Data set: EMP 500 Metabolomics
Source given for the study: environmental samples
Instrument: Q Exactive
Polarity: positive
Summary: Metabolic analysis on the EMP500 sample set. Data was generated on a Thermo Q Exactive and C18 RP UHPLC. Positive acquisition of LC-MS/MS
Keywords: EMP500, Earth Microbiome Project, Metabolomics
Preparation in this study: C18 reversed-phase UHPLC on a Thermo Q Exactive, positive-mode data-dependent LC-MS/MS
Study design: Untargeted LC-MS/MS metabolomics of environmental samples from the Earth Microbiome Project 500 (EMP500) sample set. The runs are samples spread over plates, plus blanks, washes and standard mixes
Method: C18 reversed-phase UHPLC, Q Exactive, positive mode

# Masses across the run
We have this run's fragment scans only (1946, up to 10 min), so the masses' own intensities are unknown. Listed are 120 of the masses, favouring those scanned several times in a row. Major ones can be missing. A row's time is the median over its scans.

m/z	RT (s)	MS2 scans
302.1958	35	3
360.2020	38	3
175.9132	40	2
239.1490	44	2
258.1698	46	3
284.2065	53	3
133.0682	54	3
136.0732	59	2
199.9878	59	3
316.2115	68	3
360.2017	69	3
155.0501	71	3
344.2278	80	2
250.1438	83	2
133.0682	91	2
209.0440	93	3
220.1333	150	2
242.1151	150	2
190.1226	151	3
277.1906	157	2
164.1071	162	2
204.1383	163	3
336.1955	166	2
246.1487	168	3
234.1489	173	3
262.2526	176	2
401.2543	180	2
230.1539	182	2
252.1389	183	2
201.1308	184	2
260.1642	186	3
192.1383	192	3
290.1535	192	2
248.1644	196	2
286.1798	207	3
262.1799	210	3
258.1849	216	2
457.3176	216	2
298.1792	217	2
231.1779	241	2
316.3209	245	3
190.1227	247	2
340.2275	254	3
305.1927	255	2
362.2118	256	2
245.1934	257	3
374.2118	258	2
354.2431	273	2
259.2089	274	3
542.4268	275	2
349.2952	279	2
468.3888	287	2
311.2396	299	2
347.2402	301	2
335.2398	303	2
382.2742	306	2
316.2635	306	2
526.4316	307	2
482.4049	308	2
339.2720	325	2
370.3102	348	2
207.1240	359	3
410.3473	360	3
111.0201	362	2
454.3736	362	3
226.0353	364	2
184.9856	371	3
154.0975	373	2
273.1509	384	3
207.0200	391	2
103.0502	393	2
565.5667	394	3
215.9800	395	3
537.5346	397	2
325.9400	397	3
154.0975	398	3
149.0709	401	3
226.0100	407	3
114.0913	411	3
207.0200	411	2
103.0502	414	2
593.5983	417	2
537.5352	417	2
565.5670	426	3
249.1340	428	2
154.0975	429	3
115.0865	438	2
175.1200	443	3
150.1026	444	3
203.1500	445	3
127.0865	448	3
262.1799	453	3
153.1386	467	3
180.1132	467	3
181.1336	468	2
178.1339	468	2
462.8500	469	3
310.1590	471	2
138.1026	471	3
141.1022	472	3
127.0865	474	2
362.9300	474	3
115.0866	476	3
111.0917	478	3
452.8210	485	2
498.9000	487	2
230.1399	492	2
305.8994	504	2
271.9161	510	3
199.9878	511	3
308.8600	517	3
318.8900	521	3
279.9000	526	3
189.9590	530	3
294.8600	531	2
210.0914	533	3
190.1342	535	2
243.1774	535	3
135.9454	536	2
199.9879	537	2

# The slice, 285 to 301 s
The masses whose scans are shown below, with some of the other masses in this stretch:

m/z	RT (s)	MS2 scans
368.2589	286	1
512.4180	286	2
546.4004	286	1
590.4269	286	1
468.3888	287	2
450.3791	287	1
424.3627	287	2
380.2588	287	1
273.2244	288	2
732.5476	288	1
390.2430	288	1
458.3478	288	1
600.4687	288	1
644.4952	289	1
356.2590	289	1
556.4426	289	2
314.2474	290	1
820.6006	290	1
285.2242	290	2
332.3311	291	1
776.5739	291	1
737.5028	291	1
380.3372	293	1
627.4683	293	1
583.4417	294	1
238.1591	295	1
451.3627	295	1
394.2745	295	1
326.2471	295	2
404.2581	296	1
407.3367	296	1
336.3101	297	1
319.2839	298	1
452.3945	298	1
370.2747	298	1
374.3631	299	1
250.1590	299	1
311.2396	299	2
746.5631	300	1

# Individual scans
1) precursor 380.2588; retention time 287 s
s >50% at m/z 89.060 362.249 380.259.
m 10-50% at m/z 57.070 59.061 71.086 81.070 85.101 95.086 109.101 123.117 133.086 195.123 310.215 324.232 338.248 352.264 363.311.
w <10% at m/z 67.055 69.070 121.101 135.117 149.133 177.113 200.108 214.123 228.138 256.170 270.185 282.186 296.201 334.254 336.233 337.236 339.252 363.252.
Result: Composition C25H34NO2+; not identified further. (p = 0.96).
Peaks:
  57.070 = C4H9+
  67.055 = C5H7+
  69.070 = C5H9+
  71.086 = C5H11+
  81.070 = C6H9+
  85.101 = C6H13+
  95.086 = C7H11+
  109.101 = C8H13+
  121.101 = C9H13+
  123.117 = C9H15+
  135.117 = C10H15+
  149.133 = C11H17+
  200.108 = C13H14NO+
  214.123 = C14H16NO+
  228.138 = C15H18NO+
  256.170 = C17H22NO+
  270.185 = C18H24NO+
  282.186 = C19H24NO+ (loss of C6H10O)
  296.201 = C20H26NO+ (loss of C5H8O)
  310.215 = C21H28NO+ (loss of C4H6O)
  324.232 = C22H30NO+ (loss of C3H4O)
  334.254 = C24H32N+ (loss of CH2O2)
  336.233 = C23H30NO+ (loss of C2H4O)
  338.248 = C23H32NO+ (loss of C2H2O)
  352.264 = C24H34NO+ (loss of CO)
  362.249 = C25H32NO+ (loss of H2O)
  380.259 = C25H34NO2+ (precursor)

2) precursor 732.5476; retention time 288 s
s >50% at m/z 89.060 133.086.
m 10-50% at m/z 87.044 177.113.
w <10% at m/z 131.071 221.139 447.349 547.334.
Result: [M+NH4]+ of C36H74O13; a weak lead is CCCCCCCCCCCCOCCOCCOCCOCCOCCOCCOCCOCCOCCOCCOCCOCCO or something close to it. (p = 0.53).
Peaks:
  87.044 = C4H7O2+
  89.060 = C4H9O2+
  133.086 = C6H13O3+
  177.113 = C8H17O4+
  547.334 = C24H51O13+

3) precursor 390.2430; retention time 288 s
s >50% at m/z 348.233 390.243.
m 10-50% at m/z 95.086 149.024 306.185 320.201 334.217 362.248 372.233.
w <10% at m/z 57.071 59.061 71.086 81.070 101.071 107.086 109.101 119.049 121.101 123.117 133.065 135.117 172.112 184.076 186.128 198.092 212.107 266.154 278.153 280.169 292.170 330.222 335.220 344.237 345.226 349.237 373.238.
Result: Best ion formula, uncertain: C26H32NO2+. (p = 0.72).
Peaks:
  57.071 = C4H9+
  71.086 = C5H11+
  81.070 = C6H9+
  95.086 = C7H11+
  107.086 = C8H11+
  109.101 = C8H13+
  119.049 = C8H7O+
  121.101 = C9H13+
  123.117 = C9H15+
  133.065 = C9H9O+
  135.117 = C10H15+
  172.112 = C12H14N+
  184.076 = C12H10NO+
  186.128 = C13H16N+
  198.092 = C13H12NO+
  212.107 = C14H14NO+
  266.154 = C18H20NO+
  278.153 = C19H20NO+
  280.169 = C19H22NO+
  292.170 = C20H22NO+ (loss of C6H10O)
  306.185 = C21H24NO+ (loss of C5H8O)
  320.201 = C22H26NO+ (loss of C4H6O)
  330.222 = C24H28N+ (loss of C2H4O2)
  334.217 = C23H28NO+ (loss of C3H4O)
  344.237 = C25H30N+ (loss of CH2O2)
  348.233 = C24H30NO+ (loss of C2H2O)
  362.248 = C25H32NO+ (loss of CO)
  372.233 = C26H30NO+ (loss of H2O)
  390.243 = C26H32NO2+ (precursor)

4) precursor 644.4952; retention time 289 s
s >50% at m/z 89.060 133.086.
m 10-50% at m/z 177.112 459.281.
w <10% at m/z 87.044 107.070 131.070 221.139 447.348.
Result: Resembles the [M+NH4]+ spectrum of Polidocanol (CCCCCCCCCCCCOCCOCCOCCOCCOCCOCCOCCOCCOCCO, m/z 600.4681); the precursor differs by +C2H4O. Ion C32H70NO11+, neutral C32H66O11. Treat the relationship as a lead only.
Peaks:
  87.044 = C4H7O2+
  89.060 = C4H9O2+
  107.070 = C4H11O3+
  131.070 = C6H11O3+
  133.086 = C6H13O3+
  177.112 = C8H17O4+
  221.139 = C10H21O5+
  459.281 = C20H43O11+

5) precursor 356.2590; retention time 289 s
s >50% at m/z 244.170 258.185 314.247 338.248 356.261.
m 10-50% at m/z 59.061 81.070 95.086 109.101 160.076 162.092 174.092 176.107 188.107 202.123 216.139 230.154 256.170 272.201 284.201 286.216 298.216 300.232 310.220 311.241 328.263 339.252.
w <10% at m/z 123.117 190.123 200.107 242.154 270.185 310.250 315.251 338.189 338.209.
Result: Composition C23H34NO2+; not identified further. (p = 0.99).
Peaks:
  81.070 = C6H9+
  95.086 = C7H11+
  109.101 = C8H13+
  123.117 = C9H15+
  160.076 = C10H10NO+
  162.092 = C10H12NO+
  174.092 = C11H12NO+
  176.107 = C11H14NO+
  188.107 = C12H14NO+
  190.123 = C12H16NO+
  200.107 = C13H14NO+
  202.123 = C13H16NO+
  216.139 = C14H18NO+
  230.154 = C15H20NO+
  242.154 = C16H20NO+
  244.170 = C16H22NO+
  256.170 = C17H22NO+
  258.185 = C17H24NO+ (loss of C6H10O)
  270.185 = C18H24NO+ (loss of C5H10O)
  272.201 = C18H26NO+ (loss of C5H8O)
  284.201 = C19H26NO+ (loss of C4H8O)
  286.216 = C19H28NO+ (loss of C4H6O)
  298.216 = C20H28NO+ (loss of C3H6O)
  300.232 = C20H30NO+ (loss of C3H4O)
  314.247 = C21H32NO+ (loss of C2H2O)
  328.263 = C22H34NO+ (loss of CO)
  338.248 = C23H32NO+ (loss of H2O)
  356.261 = C23H34NO2+ (precursor)

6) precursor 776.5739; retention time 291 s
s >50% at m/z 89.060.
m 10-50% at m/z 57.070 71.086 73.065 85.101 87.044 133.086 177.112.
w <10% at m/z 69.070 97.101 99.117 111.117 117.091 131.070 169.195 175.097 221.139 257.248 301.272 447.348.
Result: Ion C38H82NO14+, likely [M+NH4]+ of C38H78O14; structure open. (p = 0.93). Class: Organooxygen compounds.
Peaks:
  57.070 = C4H9+
  71.086 = C5H11+
  73.065 = C4H9O+
  85.101 = C6H13+
  87.044 = C4H7O2+
  89.060 = C4H9O2+
  117.091 = C6H13O2+
  133.086 = C6H13O3+
  177.112 = C8H17O4+
  257.248 = C16H33O2+
Chance of each structure for C38H78O14 [M+NH4]+:
  CCCCCCCCCCCCOCCOCCOCCOCCOCCOCCOCCOCCOCCOCCOCCOCCOCCO, p=47%
  not listed, p=53%

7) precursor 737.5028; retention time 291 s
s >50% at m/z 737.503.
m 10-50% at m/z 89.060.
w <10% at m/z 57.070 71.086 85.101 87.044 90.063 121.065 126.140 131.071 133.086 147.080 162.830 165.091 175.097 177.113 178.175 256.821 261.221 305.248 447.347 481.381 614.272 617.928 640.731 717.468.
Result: Elutes with scan 2, and together they fit one molecule, C36H74O13, as [M+NH4]+ there and [M+Na]+ here. So this ion is probably C36H74NaO13+.
Peaks:
  57.070 = C4H9+
  71.086 = C5H11+
  85.101 = C6H13+
  87.044 = C4H7O2+
  89.060 = C4H9O2+
  121.065 = C8H9O+
  131.071 = C6H11O3+
  133.086 = C6H13O3+
  147.080 = C10H11O+
  165.091 = C10H13O2+
  175.097 = C8H15O4+
  177.113 = C8H17O4+
  261.221 = C18H29O+
  305.248 = C20H33O2+
  737.503 = C36H74NaO13+ (precursor)

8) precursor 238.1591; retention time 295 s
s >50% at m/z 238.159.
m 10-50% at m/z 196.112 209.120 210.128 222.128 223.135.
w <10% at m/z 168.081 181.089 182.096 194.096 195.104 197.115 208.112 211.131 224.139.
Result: Ion C17H20N+, likely [M+H]+ of C17H19N; structure open. (p = 0.94). Class: Indoles and derivatives.
Peaks:
  181.089 = C13H11N+•
  182.096 = C13H12N+ (loss of C4H8)
  194.096 = C14H12N+ (loss of C3H8)
  195.104 = C14H13N+•
  196.112 = C14H14N+ (loss of C3H6)
  208.112 = C15H14N+ (loss of C2H6)
  209.120 = C15H15N+•
  210.128 = C15H16N+ (loss of C2H4)
  222.128 = C16H16N+ (loss of CH4)
  223.135 = C16H17N+•
  238.159 = C17H20N+ (precursor)

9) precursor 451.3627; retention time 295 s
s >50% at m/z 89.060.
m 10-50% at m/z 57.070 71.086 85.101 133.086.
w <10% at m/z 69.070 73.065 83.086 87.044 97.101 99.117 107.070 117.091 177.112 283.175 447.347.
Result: [M+H]+ of C24H50O7; a weak lead is Hexaethylene glycol monododecyl ether, CCCCCCCCCCCCOCCOCCOCCOCCOCCOCCO or something close to it. (p = 0.56).
Peaks:
  57.070 = C4H9+
  71.086 = C5H11+
  73.065 = C4H9O+
  85.101 = C6H13+

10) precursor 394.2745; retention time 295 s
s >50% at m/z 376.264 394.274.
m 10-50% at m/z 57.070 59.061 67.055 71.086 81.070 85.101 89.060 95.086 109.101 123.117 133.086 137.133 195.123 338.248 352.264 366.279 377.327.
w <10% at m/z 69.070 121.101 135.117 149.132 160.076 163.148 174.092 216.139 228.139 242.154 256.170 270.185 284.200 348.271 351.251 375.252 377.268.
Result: Best ion formula, uncertain: C26H36NO2+. (p = 0.82).
Peaks:
  57.070 = C4H9+
  67.055 = C5H7+
  69.070 = C5H9+
  71.086 = C5H11+
  81.070 = C6H9+
  85.101 = C6H13+
  95.086 = C7H11+
  109.101 = C8H13+
  121.101 = C9H13+
  123.117 = C9H15+
  135.117 = C10H15+
  137.133 = C10H17+
  149.132 = C11H17+
  160.076 = C10H10NO+
  163.148 = C12H19+
  174.092 = C11H12NO+
  216.139 = C14H18NO+
  228.139 = C15H18NO+
  242.154 = C16H20NO+
  256.170 = C17H22NO+
  270.185 = C18H24NO+
  284.200 = C19H26NO+
  338.248 = C23H32NO+ (loss of C3H4O)
  352.264 = C24H34NO+ (loss of C2H2O)
  366.279 = C25H36NO+ (loss of CO)
  376.264 = C26H34NO+ (loss of H2O)
  394.274 = C26H36NO2+ (precursor)

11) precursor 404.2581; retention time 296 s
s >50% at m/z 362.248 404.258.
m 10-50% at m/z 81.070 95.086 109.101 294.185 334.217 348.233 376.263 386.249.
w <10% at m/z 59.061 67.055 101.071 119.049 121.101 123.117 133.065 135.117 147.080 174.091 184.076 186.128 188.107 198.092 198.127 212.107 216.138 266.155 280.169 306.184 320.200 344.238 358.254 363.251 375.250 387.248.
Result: Best ion formula, uncertain: C21H39ClNO4+. A better scan would help confirm this. (p = 0.79).
Peaks:
  67.055 = C5H7+
  81.070 = C6H9+
  95.086 = C7H11+
  109.101 = C8H13+
  119.049 = C8H7O+
  121.101 = C9H13+
  123.117 = C9H15+
  133.065 = C9H9O+
  135.117 = C10H15+
  147.080 = C10H11O+
  174.091 = C11H12NO+
  186.128 = C13H16N+
  188.107 = C12H14NO+
  198.127 = C14H16N+
  216.138 = C14H18NO+
  280.169 = C13H27ClNO3+
  306.184 = C15H29ClNO3+ (loss of C6H10O)
  320.200 = C16H31ClNO3+ (loss of C5H8O)
  362.248 = C19H37ClNO3+ (loss of C2H2O)
  376.263 = C20H39ClNO3+ (loss of CO)
  404.258 = C21H39ClNO4+ (precursor)

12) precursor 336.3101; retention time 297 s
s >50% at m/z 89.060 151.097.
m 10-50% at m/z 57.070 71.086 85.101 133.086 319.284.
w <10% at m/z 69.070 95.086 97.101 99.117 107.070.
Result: [M+NH4]+ of C18H38O4; probably Triethylene Glycol Monododecyl Ether, CCCCCCCCCCCCOCCOCCOCCO or a near isomer. (p = 0.79). Class: Organooxygen compounds.
Peaks:
  57.070 = C4H9+
  71.086 = C5H11+
  85.101 = C6H13+
  107.070 = C4H11O3+
  151.097 = C6H15O4+
  319.284 = C18H39O4+ (loss of NH3)

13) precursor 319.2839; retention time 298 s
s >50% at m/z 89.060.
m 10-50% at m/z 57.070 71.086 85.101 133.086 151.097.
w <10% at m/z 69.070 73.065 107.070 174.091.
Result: Appears at about the same time as scan 12, and the two masses fit one molecule, C18H38O4, as [M+NH4]+ there and [M+H]+ here. C18H38O4, seen as [M+H]+. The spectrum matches Triethylene Glycol Monododecyl Ether, CCCCCCCCCCCCOCCOCCOCCO (MSI level 2). Chain isomers are possible.
Peaks:
  57.070 = C4H9+
  71.086 = C5H11+
  73.065 = C4H9O+
  85.101 = C6H13+
  107.070 = C4H11O3+
  151.097 = C6H15O4+

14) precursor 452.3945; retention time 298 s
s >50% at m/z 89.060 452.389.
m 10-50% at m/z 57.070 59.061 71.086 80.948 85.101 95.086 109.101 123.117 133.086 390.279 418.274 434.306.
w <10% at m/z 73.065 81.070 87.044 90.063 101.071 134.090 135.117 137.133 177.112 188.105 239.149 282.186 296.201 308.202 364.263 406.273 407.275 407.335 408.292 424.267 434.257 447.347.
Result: Low-mass fragments fit 133.086 C6H13O3+, 123.117 C9H15+, 109.101 C8H13+, 101.071 C4H9N2O+, 95.086 C7H11+, 89.060 C4H9O2+, 85.101 C6H13+, 71.086 C5H11+, 59.061 C2H7N2+, 57.070 C4H9+. Formula: undetermined. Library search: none.

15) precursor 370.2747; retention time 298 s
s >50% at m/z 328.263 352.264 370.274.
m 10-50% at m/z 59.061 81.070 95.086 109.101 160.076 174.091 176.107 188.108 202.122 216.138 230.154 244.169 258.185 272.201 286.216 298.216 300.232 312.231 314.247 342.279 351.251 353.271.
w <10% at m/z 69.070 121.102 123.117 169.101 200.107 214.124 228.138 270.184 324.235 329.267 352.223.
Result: Best ion formula, uncertain: C24H36NO2+. (p = 0.72).
Peaks:
  69.070 = C5H9+
  81.070 = C6H9+
  95.086 = C7H11+
  109.101 = C8H13+
  121.102 = C9H13+
  123.117 = C9H15+
  160.076 = C10H10NO+
  169.101 = C13H13+
  174.091 = C11H12NO+
  176.107 = C11H14NO+
  188.108 = C12H14NO+
  200.107 = C13H14NO+
  202.122 = C13H16NO+
  214.124 = C14H16NO+
  216.138 = C14H18NO+
  228.138 = C15H18NO+
  230.154 = C15H20NO+
  244.169 = C16H22NO+
  258.185 = C17H24NO+
  270.184 = C18H24NO+
  272.201 = C18H26NO+ (loss of C6H10O)
  286.216 = C19H28NO+ (loss of C5H8O)
  298.216 = C20H28NO+ (loss of C4H8O)
  300.232 = C20H30NO+ (loss of C4H6O)
  312.231 = C21H30NO+ (loss of C3H6O)
  314.247 = C21H32NO+ (loss of C3H4O)
  328.263 = C22H34NO+ (loss of C2H2O)
  342.279 = C23H36NO+ (loss of CO)
  352.264 = C24H34NO+ (loss of H2O)
  353.271 = C24H35NO+•
  370.274 = C24H36NO2+ (precursor)

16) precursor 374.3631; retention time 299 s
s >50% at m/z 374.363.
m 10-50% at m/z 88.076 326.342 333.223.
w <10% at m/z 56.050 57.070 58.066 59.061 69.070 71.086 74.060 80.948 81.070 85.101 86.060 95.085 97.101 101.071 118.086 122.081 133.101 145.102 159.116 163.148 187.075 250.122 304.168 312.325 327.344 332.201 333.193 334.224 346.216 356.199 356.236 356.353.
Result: [M+H]+ of C22H47NO3; a weak lead is N,N-bis(2-hydroxyethyl)octadecan-1-amine oxide, CCCCCCCCCCCCCCCCCC[N+]([O-])(CCO)CCO or something close to it. (p = 0.56).
Peaks:
  56.050 = C3H6N+
  57.070 = C4H9+
  58.066 = C3H8N+
  69.070 = C5H9+
  71.086 = C5H11+
  74.060 = C3H8NO+
  81.070 = C6H9+
  85.101 = C6H13+
  86.060 = C4H8NO+
  88.076 = C4H10NO+
  95.085 = C7H11+
  97.101 = C7H13+
  118.086 = C5H12NO2+
  122.081 = C4H12NO3+
  163.148 = C12H19+
  312.325 = C20H42NO+ (loss of C2H6O2)
  326.342 = C21H44NO+ (loss of CH4O2)
  356.353 = C22H46NO2+ (loss of H2O)
  374.363 = C22H48NO3+ (precursor)

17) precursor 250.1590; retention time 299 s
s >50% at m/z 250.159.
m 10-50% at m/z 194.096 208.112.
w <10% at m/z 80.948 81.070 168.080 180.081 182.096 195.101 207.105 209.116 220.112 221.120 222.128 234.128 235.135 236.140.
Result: Ion C18H20N+, likely [M+H]+ of C18H19N; structure open. (p = 0.97).
Peaks:
  180.081 = C13H10N+ (loss of C5H10)
  182.096 = C13H12N+ (loss of C5H8)
  194.096 = C14H12N+ (loss of C4H8)
  208.112 = C15H14N+ (loss of C3H6)
  221.120 = C16H15N+•
  222.128 = C16H16N+ (loss of C2H4)
  234.128 = C17H16N+ (loss of CH4)
  235.135 = C17H17N+•
  250.159 = C18H20N+ (precursor)

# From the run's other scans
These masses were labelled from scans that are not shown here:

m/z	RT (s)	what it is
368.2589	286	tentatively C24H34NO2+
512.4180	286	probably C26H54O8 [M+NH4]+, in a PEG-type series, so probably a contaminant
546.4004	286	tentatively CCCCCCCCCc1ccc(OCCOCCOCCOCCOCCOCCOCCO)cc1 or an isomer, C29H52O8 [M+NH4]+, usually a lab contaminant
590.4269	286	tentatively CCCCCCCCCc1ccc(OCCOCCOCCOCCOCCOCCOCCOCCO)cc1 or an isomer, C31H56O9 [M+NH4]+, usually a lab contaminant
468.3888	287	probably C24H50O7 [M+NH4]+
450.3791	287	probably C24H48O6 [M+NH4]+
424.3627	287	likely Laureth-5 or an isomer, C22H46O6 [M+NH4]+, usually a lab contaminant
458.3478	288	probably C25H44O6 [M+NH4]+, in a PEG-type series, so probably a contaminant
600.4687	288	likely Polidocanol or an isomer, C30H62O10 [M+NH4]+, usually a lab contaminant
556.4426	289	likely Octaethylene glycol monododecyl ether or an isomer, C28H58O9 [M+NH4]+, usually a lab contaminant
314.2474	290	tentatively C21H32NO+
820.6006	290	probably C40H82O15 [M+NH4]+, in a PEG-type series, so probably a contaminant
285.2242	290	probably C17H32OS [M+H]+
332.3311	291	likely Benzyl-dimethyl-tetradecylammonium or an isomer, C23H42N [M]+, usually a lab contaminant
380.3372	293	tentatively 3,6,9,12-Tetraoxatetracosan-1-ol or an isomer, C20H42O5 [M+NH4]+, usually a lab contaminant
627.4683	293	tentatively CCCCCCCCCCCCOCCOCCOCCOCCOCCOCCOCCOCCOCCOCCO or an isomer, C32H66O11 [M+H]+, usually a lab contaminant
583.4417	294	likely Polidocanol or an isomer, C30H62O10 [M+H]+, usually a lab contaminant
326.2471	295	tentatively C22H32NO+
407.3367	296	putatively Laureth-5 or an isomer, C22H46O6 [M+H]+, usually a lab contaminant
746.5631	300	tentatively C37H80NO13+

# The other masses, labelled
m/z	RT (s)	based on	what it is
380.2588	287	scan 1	C25H34NO2+
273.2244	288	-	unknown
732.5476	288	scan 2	tentatively CCCCCCCCCCCCOCCOCCOCCOCCOCCOCCOCCOCCOCCOCCOCCOCCO or an isomer, C36H74O13 [M+NH4]+, usually a lab contaminant
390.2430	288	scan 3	tentatively C26H32NO2+
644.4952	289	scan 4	probably C32H66O11 [M+NH4]+, in a PEG-type series, so probably a contaminant
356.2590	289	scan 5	C23H34NO2+
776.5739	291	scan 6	probably C38H78O14 [M+NH4]+, in a PEG-type series, so probably a contaminant
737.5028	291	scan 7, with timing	probably [M+Na]+ of the molecule that gives 732.5476 (C36H74O13), usually a lab contaminant
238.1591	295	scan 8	probably C17H19N [M+H]+
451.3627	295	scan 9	tentatively Hexaethylene glycol monododecyl ether or an isomer, C24H50O7 [M+H]+, usually a lab contaminant
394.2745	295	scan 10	tentatively C26H36NO2+
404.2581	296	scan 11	tentatively C21H39ClNO4+
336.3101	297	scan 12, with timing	probably [M+NH4]+ of the molecule that gives 319.2839 (putatively Triethylene Glycol Monododecyl Ether or an isomer), usually a lab contaminant
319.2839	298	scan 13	putatively Triethylene Glycol Monododecyl Ether or an isomer, C18H38O4 [M+H]+, usually a lab contaminant
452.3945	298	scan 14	unknown
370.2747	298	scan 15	tentatively C24H36NO2+
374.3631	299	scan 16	tentatively N,N-bis(2-hydroxyethyl)octadecan-1-amine oxide or an isomer, C22H47NO3 [M+H]+, usually a lab contaminant
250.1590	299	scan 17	probably C18H19N [M+H]+
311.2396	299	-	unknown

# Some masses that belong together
- At 288 s, 2 masses probably come from one molecule, tentatively CCCCCCCCCCCCOCCOCCOCCOCCOCCOCCOCCOCCOCCOCCOCCOCCO or an isomer (C36H74O13), usually a lab contaminant: 732.5476 [M+NH4]+ and 737.5028 [M+Na]+.
- At 298 s, 2 masses probably come from one molecule, putatively Triethylene Glycol Monododecyl Ether or an isomer (C18H38O4), usually a lab contaminant: 319.2839 [M+H]+ and 336.3101 [M+NH4]+.